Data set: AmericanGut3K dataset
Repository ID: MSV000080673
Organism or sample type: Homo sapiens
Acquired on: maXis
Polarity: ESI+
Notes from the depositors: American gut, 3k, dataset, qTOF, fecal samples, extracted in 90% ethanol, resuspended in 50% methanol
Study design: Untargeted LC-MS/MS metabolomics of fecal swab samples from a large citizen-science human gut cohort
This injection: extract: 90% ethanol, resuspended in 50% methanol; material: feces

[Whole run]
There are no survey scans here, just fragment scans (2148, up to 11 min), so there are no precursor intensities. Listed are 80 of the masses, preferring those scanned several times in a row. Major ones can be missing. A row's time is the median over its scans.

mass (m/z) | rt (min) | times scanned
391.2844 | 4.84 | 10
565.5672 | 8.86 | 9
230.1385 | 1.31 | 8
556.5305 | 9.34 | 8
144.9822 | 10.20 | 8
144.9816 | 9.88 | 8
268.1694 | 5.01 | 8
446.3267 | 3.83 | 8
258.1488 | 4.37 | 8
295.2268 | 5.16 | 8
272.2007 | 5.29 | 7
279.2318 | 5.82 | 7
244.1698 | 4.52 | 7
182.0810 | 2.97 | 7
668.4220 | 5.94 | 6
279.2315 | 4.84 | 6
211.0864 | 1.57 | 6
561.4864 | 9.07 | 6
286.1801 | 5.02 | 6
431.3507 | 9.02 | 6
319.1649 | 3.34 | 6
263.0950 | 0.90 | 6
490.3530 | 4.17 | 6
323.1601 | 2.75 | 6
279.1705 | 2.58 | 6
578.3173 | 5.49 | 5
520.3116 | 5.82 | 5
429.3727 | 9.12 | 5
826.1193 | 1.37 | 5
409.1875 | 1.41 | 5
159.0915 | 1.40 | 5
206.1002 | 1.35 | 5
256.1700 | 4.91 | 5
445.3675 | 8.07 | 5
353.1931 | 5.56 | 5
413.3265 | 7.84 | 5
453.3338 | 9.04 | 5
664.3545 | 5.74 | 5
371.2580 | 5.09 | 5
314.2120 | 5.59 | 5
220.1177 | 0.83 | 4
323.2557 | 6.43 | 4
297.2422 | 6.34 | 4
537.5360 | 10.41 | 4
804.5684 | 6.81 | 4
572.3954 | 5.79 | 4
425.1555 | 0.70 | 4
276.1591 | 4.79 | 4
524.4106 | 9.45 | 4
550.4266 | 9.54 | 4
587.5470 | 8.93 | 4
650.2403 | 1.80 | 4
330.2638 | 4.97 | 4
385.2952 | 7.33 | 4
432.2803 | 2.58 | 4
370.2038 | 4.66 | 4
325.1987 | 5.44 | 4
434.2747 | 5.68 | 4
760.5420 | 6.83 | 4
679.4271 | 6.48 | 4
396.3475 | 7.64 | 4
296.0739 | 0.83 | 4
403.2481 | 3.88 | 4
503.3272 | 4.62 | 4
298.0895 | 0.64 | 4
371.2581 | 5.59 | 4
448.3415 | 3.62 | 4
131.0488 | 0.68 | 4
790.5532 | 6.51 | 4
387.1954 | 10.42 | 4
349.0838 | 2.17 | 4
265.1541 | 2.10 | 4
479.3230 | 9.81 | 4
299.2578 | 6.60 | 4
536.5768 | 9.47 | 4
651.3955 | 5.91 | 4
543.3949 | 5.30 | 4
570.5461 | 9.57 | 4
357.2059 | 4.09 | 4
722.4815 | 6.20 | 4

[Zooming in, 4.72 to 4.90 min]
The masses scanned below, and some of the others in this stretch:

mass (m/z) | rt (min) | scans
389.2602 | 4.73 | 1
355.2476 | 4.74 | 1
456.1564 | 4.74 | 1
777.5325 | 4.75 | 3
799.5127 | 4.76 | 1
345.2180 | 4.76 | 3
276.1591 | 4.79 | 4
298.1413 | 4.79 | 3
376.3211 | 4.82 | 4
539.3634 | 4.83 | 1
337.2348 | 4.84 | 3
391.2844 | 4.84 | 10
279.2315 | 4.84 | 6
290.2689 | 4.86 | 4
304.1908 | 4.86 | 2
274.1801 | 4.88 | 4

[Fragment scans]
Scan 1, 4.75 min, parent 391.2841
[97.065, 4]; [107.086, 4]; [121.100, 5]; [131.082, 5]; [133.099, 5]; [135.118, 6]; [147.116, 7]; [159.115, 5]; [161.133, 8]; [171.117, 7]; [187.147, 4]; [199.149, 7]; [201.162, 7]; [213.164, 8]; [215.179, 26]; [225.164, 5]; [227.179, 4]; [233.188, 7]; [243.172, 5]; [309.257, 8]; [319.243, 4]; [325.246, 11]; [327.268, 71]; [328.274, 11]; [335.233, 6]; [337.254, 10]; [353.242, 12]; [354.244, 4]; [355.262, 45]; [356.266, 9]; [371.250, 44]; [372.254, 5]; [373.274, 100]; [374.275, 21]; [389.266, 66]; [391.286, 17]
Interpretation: The ion is C24H39O4+. Class: Steroids and steroid derivatives.
Peak assignments:
- 97.065: C6H9O+
- 107.086: C8H11+
- 121.100: C9H13+
- 147.116: C11H15+
- 161.133: C12H17+
- 171.117: C13H15+
- 187.147: C14H19+
- 213.164: C16H21+
- 215.179: C16H23+
- 227.179: C17H23+
- 309.257: C23H33+
- 327.268: C23H35O+ (loss of CH2O2 + H2O)
- 328.274: C23H36O+•
- 355.262: C24H35O2+ (loss of 2 H2O)
- 373.274: C24H37O3+ (loss of H2O)
- 391.286: C24H39O4+ (precursor)

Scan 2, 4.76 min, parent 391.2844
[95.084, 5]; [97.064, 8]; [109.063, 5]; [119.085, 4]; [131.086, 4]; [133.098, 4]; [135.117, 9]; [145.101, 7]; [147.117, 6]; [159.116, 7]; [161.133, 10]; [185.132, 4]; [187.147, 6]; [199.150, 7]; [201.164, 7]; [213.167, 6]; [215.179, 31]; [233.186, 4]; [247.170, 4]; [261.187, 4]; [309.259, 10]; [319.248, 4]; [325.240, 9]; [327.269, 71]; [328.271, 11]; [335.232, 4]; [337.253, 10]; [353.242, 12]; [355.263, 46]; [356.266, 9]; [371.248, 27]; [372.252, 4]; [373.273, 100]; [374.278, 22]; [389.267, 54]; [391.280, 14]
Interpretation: The ion is C24H39O4+. Class: Steroids and steroid derivatives.
Peak assignments:
- 97.064: C6H9O+
- 119.085: C9H11+
- 135.117: C10H15+
- 145.101: C11H13+
- 147.117: C11H15+
- 159.116: C12H15+
- 161.133: C12H17+
- 187.147: C14H19+
- 201.164: C15H21+
- 215.179: C16H23+
- 327.269: C23H35O+ (loss of CH2O2 + H2O)
- 337.253: C24H33O+ (loss of 3 H2O)
- 355.263: C24H35O2+ (loss of 2 H2O)
- 373.273: C24H37O3+ (loss of H2O)
- 391.280: C24H39O4+ (precursor)

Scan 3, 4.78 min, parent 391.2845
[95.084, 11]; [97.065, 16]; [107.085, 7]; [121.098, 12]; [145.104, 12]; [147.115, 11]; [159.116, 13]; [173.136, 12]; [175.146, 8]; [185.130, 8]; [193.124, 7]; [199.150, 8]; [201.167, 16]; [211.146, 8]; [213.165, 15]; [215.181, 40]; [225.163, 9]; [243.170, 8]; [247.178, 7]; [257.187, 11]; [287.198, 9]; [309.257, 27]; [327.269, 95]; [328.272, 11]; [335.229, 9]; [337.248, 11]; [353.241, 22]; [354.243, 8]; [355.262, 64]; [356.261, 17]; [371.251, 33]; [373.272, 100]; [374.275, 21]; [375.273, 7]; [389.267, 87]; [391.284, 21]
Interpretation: The ion is C24H39O4+. A better scan would help confirm this.

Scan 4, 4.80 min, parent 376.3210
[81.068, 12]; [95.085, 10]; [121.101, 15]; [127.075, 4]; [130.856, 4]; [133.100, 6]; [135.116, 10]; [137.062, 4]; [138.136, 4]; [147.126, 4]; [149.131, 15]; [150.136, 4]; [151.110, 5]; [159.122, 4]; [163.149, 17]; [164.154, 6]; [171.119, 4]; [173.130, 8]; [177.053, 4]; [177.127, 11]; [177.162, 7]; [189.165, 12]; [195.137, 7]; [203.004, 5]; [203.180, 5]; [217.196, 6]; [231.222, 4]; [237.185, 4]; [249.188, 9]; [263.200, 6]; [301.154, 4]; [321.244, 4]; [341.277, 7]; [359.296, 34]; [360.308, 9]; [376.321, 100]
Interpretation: The ion is C24H42NO2+.

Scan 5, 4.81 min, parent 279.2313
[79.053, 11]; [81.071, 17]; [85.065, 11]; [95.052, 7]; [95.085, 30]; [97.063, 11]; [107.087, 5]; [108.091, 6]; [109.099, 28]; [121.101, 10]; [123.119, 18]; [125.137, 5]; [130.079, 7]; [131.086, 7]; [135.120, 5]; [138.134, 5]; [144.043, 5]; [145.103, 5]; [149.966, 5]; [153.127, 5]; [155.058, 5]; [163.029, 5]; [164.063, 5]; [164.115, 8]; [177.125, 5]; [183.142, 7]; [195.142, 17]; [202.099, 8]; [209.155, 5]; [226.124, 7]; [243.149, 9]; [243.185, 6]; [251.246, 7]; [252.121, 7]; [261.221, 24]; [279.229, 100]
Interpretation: Neutral losses: H2O to 261.221. Small ions: 153.127 C10H17O+, 121.101 C9H13+, 95.085 C7H11+, 85.065 C5H9O+. No confident formula. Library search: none.

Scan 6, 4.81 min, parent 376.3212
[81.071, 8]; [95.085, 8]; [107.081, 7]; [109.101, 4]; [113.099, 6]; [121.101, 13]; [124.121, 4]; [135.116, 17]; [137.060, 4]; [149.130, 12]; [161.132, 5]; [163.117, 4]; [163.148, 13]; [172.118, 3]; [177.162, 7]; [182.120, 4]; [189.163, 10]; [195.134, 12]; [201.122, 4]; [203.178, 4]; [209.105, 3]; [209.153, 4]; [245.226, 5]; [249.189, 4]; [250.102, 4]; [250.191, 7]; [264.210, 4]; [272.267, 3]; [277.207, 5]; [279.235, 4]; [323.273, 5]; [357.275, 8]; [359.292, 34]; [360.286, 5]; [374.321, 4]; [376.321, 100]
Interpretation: The ion is C24H42NO2+.
Peak assignments:
- 81.071: C6H9+
- 95.085: C7H11+
- 109.101: C8H13+
- 121.101: C9H13+
- 135.116: C10H15+
- 137.060: C8H9O2+
- 161.132: C12H17+
- 163.148: C12H19+
- 189.163: C14H21+
- 209.153: C13H21O2+
- 245.226: C18H29+
- 323.273: C24H35+ (loss of 2 H2O + NH3)
- 359.292: C24H39O2+ (loss of NH3)
- 376.321: C24H42NO2+ (precursor)

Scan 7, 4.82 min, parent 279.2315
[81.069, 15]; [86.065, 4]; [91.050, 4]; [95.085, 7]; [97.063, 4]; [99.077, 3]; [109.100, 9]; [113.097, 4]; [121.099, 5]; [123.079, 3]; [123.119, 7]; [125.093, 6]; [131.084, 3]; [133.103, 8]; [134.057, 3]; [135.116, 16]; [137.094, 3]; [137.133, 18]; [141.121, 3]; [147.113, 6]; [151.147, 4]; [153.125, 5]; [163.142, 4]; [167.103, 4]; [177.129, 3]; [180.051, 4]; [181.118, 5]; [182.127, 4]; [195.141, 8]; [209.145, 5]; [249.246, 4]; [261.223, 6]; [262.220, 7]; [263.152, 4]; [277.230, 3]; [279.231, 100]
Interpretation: The ion is C18H31O2+.

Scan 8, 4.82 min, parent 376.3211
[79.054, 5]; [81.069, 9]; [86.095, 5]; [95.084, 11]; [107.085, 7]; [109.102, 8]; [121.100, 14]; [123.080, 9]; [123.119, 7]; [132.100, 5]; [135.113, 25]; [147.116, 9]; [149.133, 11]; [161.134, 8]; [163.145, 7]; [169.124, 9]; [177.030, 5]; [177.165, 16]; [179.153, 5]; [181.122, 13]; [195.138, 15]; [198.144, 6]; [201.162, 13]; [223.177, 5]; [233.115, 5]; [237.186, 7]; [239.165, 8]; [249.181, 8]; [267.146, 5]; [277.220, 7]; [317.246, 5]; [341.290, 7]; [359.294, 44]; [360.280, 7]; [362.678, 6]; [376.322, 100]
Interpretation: Best ion formula, uncertain: C24H42NO2+.

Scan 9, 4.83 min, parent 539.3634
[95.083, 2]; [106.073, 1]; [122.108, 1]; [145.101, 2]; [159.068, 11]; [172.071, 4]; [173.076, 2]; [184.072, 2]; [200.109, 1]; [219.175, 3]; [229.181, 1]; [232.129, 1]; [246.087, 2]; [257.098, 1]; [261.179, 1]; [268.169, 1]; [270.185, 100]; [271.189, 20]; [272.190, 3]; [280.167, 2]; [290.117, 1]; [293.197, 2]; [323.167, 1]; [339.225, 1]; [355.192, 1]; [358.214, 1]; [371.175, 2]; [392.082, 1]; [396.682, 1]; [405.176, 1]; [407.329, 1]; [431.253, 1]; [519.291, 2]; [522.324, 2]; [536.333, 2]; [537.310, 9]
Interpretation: Best ion formula, uncertain: C36H47N2O2+. Class: Piperidines.
Peak assignments:
- 159.068: C10H9NO+•
- 270.185: C18H24NO+

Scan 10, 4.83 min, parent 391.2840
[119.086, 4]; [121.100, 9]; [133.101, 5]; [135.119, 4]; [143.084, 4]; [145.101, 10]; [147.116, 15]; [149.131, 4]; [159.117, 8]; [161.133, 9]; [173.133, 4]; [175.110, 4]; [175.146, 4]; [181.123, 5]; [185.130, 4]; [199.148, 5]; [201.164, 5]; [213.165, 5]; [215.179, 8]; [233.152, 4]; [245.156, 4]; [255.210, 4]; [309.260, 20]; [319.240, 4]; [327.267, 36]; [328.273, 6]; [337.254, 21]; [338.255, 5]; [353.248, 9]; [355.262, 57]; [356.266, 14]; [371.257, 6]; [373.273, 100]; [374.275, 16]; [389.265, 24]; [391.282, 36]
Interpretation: [M+H]+ of C24H38O4; best candidate, uncertain: 12-Ketolithocholic acid, CC(CCC(=O)O)C1CCC2C3CCC4CC(O)CCC4(C)C3CC(=O)C12C. Class: Steroids and steroid derivatives.
Peak assignments:
- 119.086: C9H11+
- 121.100: C9H13+
- 133.101: C10H13+
- 143.084: C11H11+
- 145.101: C11H13+
- 147.116: C11H15+
- 149.131: C11H17+
- 159.117: C12H15+
- 175.110: C12H15O+
- 199.148: C15H19+
- 201.164: C15H21+
- 215.179: C16H23+
- 255.210: C19H27+
- 327.267: C23H35O+ (loss of CH2O2 + H2O)
- 355.262: C24H35O2+ (loss of 2 H2O)
- 373.273: C24H37O3+ (loss of H2O)
- 391.282: C24H39O4+ (precursor)
Structure candidates for C24H38O4 [M+H]+, most likely first:
- 57% 12-Ketolithocholic acid, CC(CCC(=O)O)C1CCC2C3CCC4CC(O)CCC4(C)C3CC(=O)C12C
- 7% CC(CCC(=O)O)C1CCC2C3CCC4CCCCC4(C)C3C(=O)C(O)C12C
- 4% 3beta-Hydroxy-11-oxo-5beta-cholan-24-oic Acid, CC(CCC(=O)O)C1CCC2C3CCC4CC(O)CCC4(C)C3C(=O)CC12C
- 4% 3a,7k-chenodeoxy-cholic-acid, CC(CCC(=O)O)C1CCC2C3C(=O)CC4CC(O)CCC4(C)C3CCC12C
- 4% 7beta-Hydroxy-12-oxo-5beta-cholan-24-oic Acid, CC(CCC(=O)O)C1CCC2C3C(O)CC4CCCCC4(C)C3CC(=O)C12C
- 24% none of these

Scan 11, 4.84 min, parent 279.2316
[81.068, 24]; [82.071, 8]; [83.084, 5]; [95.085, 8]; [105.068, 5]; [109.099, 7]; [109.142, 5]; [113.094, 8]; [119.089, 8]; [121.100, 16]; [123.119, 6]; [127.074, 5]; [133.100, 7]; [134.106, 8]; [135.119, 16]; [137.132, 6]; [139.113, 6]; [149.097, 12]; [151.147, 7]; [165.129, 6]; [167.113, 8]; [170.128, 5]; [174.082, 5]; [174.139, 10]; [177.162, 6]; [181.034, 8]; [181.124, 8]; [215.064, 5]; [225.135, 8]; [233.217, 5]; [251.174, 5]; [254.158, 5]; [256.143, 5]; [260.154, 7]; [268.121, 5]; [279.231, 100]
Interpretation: The ion is C18H31O2+.

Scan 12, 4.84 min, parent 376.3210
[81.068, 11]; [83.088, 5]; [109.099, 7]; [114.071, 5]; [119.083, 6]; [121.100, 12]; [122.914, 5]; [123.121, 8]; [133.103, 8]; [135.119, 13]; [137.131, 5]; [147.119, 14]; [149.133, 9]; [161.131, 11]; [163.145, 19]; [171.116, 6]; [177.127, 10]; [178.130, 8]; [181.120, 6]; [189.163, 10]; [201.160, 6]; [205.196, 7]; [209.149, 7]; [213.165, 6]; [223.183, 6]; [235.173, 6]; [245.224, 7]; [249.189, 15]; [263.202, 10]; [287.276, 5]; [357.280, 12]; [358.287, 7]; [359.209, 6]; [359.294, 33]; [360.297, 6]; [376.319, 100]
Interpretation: Best ion formula, uncertain: C24H42NO2+.

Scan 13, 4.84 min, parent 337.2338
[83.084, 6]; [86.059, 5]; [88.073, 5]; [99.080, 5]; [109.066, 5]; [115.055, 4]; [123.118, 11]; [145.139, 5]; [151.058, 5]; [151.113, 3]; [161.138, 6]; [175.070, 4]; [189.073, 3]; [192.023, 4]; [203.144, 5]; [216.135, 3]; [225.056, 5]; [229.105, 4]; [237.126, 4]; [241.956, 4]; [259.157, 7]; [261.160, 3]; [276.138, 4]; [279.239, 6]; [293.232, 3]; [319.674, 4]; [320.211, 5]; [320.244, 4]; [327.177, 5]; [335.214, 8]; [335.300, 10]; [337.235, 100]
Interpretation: Best ion formula, uncertain: C18H34NaO4+. Another ion of the same compound would help confirm this.

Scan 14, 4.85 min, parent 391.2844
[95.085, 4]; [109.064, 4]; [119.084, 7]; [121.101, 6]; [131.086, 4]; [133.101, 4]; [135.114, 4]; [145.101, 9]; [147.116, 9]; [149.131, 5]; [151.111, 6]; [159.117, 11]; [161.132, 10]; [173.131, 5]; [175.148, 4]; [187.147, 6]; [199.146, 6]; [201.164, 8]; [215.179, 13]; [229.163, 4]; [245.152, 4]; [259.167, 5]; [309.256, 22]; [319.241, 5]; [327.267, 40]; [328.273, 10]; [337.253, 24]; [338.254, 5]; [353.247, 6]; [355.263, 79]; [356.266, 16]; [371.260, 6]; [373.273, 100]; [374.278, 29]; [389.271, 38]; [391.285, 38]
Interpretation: The ion is C24H39O4+.
Peak assignments:
- 119.084: C9H11+
- 121.101: C9H13+
- 131.086: C10H11+
- 145.101: C11H13+
- 147.116: C11H15+
- 149.131: C11H17+
- 151.111: C10H15O+
- 159.117: C12H15+
- 161.132: C12H17+
- 173.131: C13H17+
- 175.148: C13H19+
- 201.164: C15H21+
- 215.179: C16H23+
- 245.152: C16H21O2+
- 309.256: C23H33+
- 319.241: C24H31+
- 327.267: C23H35O+ (loss of CH2O2 + H2O)
- 337.253: C24H33O+ (loss of 3 H2O)
- 355.263: C24H35O2+ (loss of 2 H2O)
- 373.273: C24H37O3+ (loss of H2O)
- 391.285: C24H39O4+ (precursor)

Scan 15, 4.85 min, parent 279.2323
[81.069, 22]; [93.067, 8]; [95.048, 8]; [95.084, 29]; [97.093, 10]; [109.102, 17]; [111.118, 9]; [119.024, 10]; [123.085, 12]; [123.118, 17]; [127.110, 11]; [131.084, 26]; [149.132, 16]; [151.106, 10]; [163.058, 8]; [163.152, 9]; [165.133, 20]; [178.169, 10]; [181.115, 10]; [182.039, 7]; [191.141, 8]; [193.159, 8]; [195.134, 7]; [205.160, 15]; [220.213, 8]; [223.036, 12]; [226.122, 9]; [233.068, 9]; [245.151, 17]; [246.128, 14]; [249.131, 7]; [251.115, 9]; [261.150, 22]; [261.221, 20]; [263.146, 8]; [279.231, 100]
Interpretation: Best ion formula, uncertain: C18H31O2+.

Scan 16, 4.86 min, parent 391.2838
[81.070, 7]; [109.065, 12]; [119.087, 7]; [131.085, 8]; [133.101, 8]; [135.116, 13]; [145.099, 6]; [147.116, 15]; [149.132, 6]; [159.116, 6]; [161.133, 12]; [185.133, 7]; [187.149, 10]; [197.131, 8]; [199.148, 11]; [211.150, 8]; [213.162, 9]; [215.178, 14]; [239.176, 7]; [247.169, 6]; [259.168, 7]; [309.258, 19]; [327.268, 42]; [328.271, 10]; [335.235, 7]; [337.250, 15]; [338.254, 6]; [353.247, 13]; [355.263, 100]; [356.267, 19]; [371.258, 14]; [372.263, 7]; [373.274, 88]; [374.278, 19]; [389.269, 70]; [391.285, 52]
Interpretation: [M+H]+ of C24H38O4; best candidate, uncertain: 12-Ketolithocholic acid, CC(CCC(=O)O)C1CCC2C3CCC4CC(O)CCC4(C)C3CC(=O)C12C.
Peak assignments:
- 81.070: C6H9+
- 109.065: C7H9O+
- 131.085: C10H11+
- 133.101: C10H13+
- 135.116: C10H15+
- 147.116: C11H15+
- 149.132: C11H17+
- 159.116: C12H15+
- 161.133: C12H17+
- 185.133: C14H17+
- 197.131: C15H17+
- 199.148: C15H19+
- 247.169: C16H23O2+
- 309.258: C23H33+
- 327.268: C23H35O+ (loss of CH2O2 + H2O)
- 355.263: C24H35O2+ (loss of 2 H2O)
- 373.274: C24H37O3+ (loss of H2O)
- 391.285: C24H39O4+ (precursor)
Structure candidates for C24H38O4 [M+H]+, most likely first:
- 56% 12-Ketolithocholic acid, CC(CCC(=O)O)C1CCC2C3CCC4CC(O)CCC4(C)C3CC(=O)C12C
- 7% CC(CCC(=O)O)C1CCC2C3CCC4CCCCC4(C)C3C(=O)C(O)C12C
- 4% 3beta-Hydroxy-11-oxo-5beta-cholan-24-oic Acid, CC(CCC(=O)O)C1CCC2C3CCC4CC(O)CCC4(C)C3C(=O)CC12C
- 4% 3a,7k-chenodeoxy-cholic-acid, CC(CCC(=O)O)C1CCC2C3C(=O)CC4CC(O)CCC4(C)C3CCC12C
- 4% 7beta-Hydroxy-12-oxo-5beta-cholan-24-oic Acid, CC(CCC(=O)O)C1CCC2C3C(O)CC4CCCCC4(C)C3CC(=O)C12C
- 25% none of these

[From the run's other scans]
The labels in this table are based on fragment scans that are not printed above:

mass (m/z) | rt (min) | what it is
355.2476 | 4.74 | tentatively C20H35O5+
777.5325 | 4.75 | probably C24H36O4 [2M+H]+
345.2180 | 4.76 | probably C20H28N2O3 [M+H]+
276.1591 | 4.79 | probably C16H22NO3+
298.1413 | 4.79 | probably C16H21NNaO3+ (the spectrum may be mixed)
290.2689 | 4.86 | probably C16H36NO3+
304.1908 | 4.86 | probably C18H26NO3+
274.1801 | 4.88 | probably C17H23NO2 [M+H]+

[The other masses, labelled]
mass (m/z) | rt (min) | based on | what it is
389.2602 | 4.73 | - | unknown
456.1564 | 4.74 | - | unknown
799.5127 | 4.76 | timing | probably [2M+Na]+ of the molecule that gives 777.5325 (C24H36O4)
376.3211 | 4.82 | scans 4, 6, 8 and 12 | probably C24H42NO2+
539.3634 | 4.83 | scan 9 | tentatively C36H47N2O2+
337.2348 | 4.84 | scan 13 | tentatively C18H34NaO4+
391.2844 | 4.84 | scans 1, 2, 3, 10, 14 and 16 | tentatively 12-Ketolithocholic acid, C24H38O4 [M+H]+
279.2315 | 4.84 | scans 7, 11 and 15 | probably C18H31O2+

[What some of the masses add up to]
- At 4.75 min, 2 masses probably come from one molecule, C24H36O4: 777.5325 [2M+H]+ and 799.5127 [2M+Na]+.